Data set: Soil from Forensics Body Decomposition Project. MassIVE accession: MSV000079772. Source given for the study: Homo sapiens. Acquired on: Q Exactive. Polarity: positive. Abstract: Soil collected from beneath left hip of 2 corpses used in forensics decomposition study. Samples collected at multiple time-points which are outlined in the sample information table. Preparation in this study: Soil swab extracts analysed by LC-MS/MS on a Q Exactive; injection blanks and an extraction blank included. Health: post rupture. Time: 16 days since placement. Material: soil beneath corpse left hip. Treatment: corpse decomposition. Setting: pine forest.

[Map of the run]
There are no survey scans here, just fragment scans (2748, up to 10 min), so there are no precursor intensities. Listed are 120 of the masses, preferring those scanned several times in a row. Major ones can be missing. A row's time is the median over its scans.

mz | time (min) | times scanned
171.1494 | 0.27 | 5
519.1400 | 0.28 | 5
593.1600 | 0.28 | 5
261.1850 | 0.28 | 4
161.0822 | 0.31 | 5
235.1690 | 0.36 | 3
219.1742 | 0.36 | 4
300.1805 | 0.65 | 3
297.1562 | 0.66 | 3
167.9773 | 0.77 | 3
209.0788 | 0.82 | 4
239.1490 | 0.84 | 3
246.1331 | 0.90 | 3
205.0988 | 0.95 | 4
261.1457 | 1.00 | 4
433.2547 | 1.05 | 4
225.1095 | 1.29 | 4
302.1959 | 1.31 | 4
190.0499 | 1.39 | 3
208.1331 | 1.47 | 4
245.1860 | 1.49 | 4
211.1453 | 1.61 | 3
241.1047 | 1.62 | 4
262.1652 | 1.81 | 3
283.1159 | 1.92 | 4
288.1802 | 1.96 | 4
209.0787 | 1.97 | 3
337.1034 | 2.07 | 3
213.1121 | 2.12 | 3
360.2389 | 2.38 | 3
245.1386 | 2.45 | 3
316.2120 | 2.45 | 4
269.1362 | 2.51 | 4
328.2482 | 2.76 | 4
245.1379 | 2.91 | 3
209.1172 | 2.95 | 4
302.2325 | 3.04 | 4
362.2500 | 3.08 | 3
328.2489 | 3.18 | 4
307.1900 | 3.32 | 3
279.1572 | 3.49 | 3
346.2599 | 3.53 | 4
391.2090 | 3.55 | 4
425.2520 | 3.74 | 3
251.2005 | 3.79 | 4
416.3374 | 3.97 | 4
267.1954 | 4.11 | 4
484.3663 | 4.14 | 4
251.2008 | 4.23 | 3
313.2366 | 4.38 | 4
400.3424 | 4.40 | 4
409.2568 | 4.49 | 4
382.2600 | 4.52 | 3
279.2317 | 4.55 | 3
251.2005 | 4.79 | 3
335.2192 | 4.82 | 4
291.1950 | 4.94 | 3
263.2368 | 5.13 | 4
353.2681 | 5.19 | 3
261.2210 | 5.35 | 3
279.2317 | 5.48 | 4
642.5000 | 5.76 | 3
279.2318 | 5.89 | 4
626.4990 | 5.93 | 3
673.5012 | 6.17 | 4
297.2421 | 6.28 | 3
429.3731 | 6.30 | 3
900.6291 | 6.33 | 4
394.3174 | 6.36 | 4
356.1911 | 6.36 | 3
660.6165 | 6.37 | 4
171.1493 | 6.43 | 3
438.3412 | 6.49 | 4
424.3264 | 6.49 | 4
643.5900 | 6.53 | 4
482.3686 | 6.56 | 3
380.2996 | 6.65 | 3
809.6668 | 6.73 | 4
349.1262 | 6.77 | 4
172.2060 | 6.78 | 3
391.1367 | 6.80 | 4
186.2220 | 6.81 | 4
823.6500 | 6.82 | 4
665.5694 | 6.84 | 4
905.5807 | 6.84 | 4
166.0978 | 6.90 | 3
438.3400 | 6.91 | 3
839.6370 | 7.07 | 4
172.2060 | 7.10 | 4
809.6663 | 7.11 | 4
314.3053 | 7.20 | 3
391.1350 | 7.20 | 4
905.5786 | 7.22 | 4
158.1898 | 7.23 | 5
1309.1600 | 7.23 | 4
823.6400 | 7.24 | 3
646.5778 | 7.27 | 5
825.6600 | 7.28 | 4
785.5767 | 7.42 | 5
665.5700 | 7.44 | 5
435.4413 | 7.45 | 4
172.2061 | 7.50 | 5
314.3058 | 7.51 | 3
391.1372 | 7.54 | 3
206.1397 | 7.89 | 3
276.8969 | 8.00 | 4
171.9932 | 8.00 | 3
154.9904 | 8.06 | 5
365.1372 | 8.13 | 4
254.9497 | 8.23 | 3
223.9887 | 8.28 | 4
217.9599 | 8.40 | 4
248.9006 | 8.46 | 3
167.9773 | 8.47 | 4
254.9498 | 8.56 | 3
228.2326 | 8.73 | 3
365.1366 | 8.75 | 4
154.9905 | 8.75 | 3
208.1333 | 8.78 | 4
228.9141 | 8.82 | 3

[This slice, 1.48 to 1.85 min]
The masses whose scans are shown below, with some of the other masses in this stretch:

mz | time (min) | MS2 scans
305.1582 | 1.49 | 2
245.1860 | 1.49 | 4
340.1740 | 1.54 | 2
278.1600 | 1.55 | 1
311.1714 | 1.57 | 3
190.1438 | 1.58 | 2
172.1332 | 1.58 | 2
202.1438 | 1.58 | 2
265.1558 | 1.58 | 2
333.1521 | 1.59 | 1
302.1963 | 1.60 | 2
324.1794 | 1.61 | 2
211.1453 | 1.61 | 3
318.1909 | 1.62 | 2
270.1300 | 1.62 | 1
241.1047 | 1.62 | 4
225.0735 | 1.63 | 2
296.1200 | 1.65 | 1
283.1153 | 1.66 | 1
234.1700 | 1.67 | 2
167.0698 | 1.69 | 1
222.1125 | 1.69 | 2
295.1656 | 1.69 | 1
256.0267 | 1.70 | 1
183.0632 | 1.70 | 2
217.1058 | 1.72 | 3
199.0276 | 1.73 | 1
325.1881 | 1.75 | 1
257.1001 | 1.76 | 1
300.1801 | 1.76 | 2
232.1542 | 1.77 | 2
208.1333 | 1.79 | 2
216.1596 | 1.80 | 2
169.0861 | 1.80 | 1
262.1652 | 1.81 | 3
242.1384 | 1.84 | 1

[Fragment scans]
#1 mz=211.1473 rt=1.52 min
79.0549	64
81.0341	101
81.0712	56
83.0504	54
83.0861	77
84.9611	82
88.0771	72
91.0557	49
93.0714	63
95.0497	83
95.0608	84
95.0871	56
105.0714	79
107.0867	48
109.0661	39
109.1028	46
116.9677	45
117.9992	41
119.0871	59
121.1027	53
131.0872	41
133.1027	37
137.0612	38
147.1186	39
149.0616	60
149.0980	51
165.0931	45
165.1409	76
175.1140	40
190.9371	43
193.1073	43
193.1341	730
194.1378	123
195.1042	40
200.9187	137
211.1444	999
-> Small ions: 83.0861 C6H11+, 79.0549 C6H7+. Formula: undetermined. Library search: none.

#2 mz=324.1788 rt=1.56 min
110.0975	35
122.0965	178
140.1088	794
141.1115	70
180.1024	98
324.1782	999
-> Ion formula C15H27NNaO5+; adduct and structure open. This ion alone may not settle the call.

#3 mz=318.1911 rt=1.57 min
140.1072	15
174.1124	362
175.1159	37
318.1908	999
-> Ion C15H28NO6+, likely [M+H]+ of C15H27NO6; structure open. Confidence 0.98. Class: Pyrrolizidines.
Possible structures for C15H27NO6 [M+H]+ (probability):
CC(C)C(O)(C(=O)OCC1CC[N+]2([O-])CCC(O)C12)C(C)O: 0.28
CC(C)C(O)(C(=O)OC1CC[N+]2([O-])CCC(CO)C12)C(C)O: 0.20
not listed: 0.52
Fragment ions:
140.1072 = C8H14NO+
174.1124 = C8H16NO3+
318.1908 = C15H28NO6+ precursor

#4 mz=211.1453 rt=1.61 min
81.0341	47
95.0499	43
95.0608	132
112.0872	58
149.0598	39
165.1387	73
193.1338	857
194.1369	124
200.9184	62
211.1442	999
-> Small ions: 165.1387 C10H17N2+, 95.0608 C5H7N2+, 95.0499 C6H7O+, 81.0341 C5H5O+. Formula: undetermined. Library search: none.

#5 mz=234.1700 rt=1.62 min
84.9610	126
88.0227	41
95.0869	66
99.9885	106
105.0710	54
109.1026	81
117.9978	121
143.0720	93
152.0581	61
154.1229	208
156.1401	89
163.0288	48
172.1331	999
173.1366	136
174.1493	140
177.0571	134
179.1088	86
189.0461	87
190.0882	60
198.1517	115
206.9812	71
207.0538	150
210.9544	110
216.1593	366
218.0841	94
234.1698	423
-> Ion C11H24NO4+, likely [M+H]+ of C11H23NO4; structure open. Confidence 0.92.
Fragment ions:
105.0710 = C8H9+
154.1229 = C9H16NO+
172.1331 = C9H18NO2+ (loss of C2H6O2)
174.1493 = C9H20NO2+ (loss of C2H4O2)
216.1593 = C11H22NO3+ (loss of H2O)
234.1698 = C11H24NO4+ precursor

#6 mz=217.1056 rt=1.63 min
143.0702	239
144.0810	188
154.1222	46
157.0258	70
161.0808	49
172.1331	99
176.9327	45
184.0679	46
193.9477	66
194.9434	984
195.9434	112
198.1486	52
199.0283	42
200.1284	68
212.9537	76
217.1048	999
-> Likely inorganic or metal-containing ion. This scan alone may not settle the call. Confidence 0.74.

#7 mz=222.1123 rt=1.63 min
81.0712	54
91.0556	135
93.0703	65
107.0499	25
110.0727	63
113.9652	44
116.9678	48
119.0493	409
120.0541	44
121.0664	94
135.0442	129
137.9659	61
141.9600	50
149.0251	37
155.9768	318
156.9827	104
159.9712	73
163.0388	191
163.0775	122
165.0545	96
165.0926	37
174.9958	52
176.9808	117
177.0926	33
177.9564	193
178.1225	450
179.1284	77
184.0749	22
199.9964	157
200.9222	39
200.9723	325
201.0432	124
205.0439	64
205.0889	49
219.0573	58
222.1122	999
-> Ion formula C12H16NO3+; adduct and structure open.

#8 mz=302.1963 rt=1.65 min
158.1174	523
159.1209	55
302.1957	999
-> Level 2: Trachelanthine | C15H27NO5 | [M+H]+ | CC(C)C(O)(C(=O)OCC1CC[N+]2([O-])CCCC12)C(C)O. Compound class: Organoheterocyclic compounds / Pyrrolizidines.
Fragment ions:
158.1174 = C8H16NO2+ (*OCC1CC[N+]2([O-])CCCC12)
302.1957 = C15H28NO5+ precursor

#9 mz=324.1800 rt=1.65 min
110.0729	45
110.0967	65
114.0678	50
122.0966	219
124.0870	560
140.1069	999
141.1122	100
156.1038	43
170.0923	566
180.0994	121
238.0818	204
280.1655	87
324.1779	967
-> Comes out with scan 8, and together they fit one molecule, C15H27NO5, as [M+H]+ there and [M+Na]+ here. Going by this scan only: Small ions: 140.1069 C8H14NO+, 124.0870 C6H10N3+, 122.0966 C8H12N+, 110.0967 C7H12N+. Formula: undetermined. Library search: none.

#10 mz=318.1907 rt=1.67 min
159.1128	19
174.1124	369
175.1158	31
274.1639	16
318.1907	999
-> Ion C15H28NO6+, likely [M+H]+ of C15H27NO6; structure open. Confidence 0.97.
Possible structures for C15H27NO6 [M+H]+ (probability):
CC(C)C(O)(C(=O)OCC1CC[N+]2([O-])CCC(O)C12)C(C)O: 0.28
CC(C)C(O)(C(=O)OC1CC[N+]2([O-])CCC(CO)C12)C(C)O: 0.20
not listed: 0.52
Fragment ions:
174.1124 = C8H16NO3+
318.1907 = C15H28NO6+ precursor

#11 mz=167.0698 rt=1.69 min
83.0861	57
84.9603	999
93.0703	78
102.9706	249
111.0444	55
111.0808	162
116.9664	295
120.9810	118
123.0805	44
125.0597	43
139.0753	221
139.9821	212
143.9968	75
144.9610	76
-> Ion formula C9H11O3+; adduct and structure open. Much of the strong signal is not assigned to this ion.

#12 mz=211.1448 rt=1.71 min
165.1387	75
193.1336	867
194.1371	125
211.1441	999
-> [M+H]+ of C11H18N2O2; best candidate, uncertain: 8-(1H-imidazol-5-yl)octanoic acid, O=C(O)CCCCCCCc1cnc[nH]1. Confidence 0.52.
Possible structures for C11H18N2O2 [M+H]+ (probability):
8-(1H-imidazol-5-yl)octanoic acid, O=C(O)CCCCCCCc1cnc[nH]1: 0.52
not listed: 0.48
Fragment ions:
165.1387 = C10H17N2+ (loss of CH2O2)
193.1336 = C11H17N2O+ (loss of H2O)
211.1441 = C11H19N2O2+ precursor

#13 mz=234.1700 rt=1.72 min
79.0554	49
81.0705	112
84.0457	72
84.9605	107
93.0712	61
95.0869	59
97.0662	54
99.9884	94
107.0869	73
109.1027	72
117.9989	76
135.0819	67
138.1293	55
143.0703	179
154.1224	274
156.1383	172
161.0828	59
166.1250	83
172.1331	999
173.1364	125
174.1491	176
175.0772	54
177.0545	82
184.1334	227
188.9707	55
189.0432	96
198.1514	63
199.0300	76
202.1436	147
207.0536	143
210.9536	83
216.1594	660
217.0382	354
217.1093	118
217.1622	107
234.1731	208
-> Ion C11H24NO4+, likely [M+H]+ of C11H23NO4; structure open. Confidence 0.91.
Fragment ions:
81.0705 = C6H9+
154.1224 = C9H16NO+
156.1383 = C9H18NO+ (loss of C2H6O3)
172.1331 = C9H18NO2+ (loss of C2H6O2)
174.1491 = C9H20NO2+ (loss of C2H4O2)
184.1334 = C10H18NO2+
202.1436 = C10H20NO3+ (loss of CH4O)
216.1594 = C11H22NO3+ (loss of H2O)

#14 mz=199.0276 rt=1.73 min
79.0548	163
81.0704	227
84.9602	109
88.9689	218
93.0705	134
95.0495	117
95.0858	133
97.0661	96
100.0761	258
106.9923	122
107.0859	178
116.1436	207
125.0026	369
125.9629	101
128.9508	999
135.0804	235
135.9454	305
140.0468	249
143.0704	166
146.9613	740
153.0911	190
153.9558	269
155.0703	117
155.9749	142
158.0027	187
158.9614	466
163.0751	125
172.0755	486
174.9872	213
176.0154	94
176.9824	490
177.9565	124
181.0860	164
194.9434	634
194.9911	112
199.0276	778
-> Small ions: 95.0495 C6H7O+, 79.0548 C6H7+. Formula: undetermined. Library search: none.

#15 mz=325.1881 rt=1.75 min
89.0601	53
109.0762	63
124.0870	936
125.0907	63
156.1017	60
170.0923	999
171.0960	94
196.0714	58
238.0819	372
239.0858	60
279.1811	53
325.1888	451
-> Ion C15H25N4O4+, likely [M+H]+ of C15H24N4O4; structure open. Confidence 1.00. Class: Carboxylic acids and derivatives.
Fragment ions:
109.0762 = C6H9N2+
124.0870 = C6H10N3+
156.1017 = C8H14NO2+
170.0923 = C7H12N3O2+
196.0714 = C8H10N3O3+
238.0819 = C10H12N3O4+ (loss of C5H13N)
279.1811 = C14H23N4O2+ (loss of CH2O2)
325.1888 = C15H25N4O4+ precursor

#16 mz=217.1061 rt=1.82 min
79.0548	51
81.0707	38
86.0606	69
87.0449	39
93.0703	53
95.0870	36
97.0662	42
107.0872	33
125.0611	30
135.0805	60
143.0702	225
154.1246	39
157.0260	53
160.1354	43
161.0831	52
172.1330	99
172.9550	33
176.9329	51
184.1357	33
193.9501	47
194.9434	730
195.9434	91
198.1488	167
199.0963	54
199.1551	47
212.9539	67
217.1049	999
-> Small ions: 143.0702 C7H11O3+, 93.0703 C7H9+, 86.0606 C4H8NO+, 79.0548 C6H7+. Formula: undetermined. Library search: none.

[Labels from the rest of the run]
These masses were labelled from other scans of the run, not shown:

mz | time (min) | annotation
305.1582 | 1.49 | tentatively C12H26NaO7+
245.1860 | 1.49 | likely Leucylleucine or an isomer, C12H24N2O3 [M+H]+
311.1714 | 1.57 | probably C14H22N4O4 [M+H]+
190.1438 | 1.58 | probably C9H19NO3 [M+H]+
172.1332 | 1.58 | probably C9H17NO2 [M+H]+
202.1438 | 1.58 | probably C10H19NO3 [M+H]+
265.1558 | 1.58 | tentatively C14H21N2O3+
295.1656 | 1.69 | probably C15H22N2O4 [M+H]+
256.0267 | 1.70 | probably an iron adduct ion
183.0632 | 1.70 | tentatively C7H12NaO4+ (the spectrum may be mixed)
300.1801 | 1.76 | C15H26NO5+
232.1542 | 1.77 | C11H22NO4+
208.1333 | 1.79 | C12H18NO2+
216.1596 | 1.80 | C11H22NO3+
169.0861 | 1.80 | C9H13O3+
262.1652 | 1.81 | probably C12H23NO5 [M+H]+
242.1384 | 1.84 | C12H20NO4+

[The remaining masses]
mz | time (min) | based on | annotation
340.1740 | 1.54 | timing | probably [M+Na]+ of the molecule that gives 318.1909 (C15H27NO6)
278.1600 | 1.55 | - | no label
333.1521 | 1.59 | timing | probably [M+Na]+ of the molecule that gives 311.1714 (C14H22N4O4)
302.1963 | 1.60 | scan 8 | putatively Trachelanthine, C15H27NO5 [M+H]+
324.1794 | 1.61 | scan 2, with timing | probably [M+Na]+ of the molecule that gives 302.1963 (putatively Trachelanthine)
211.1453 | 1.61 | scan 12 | tentatively 8-(1H-imidazol-5-yl)octanoic acid, C11H18N2O2 [M+H]+
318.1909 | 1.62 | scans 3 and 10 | probably C15H27NO6 [M+H]+
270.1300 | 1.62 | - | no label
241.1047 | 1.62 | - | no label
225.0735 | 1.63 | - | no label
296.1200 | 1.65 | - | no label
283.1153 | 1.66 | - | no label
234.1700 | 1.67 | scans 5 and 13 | probably C11H23NO4 [M+H]+
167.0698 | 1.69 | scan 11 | probably C9H11O3+ (the spectrum may be mixed)
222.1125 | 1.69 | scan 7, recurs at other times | probably C12H16NO3+ (perhaps background, or a peak's tail)
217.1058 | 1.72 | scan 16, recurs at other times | no label (perhaps background, or a peak's tail)
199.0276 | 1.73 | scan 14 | no label
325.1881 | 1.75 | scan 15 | probably C15H24N4O4 [M+H]+
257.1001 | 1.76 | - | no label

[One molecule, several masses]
- At 1.57 min, 2 masses probably come from one molecule, C14H22N4O4: 311.1714 [M+H]+ and 333.1521 [M+Na]+.
- At 1.60 min, 2 masses probably come from one molecule, putatively Trachelanthine (C15H27NO5): 302.1963 [M+H]+ and 324.1794 [M+Na]+.
- At 1.62 min, 2 masses probably come from one molecule, C15H27NO6: 318.1909 [M+H]+ and 340.1740 [M+Na]+.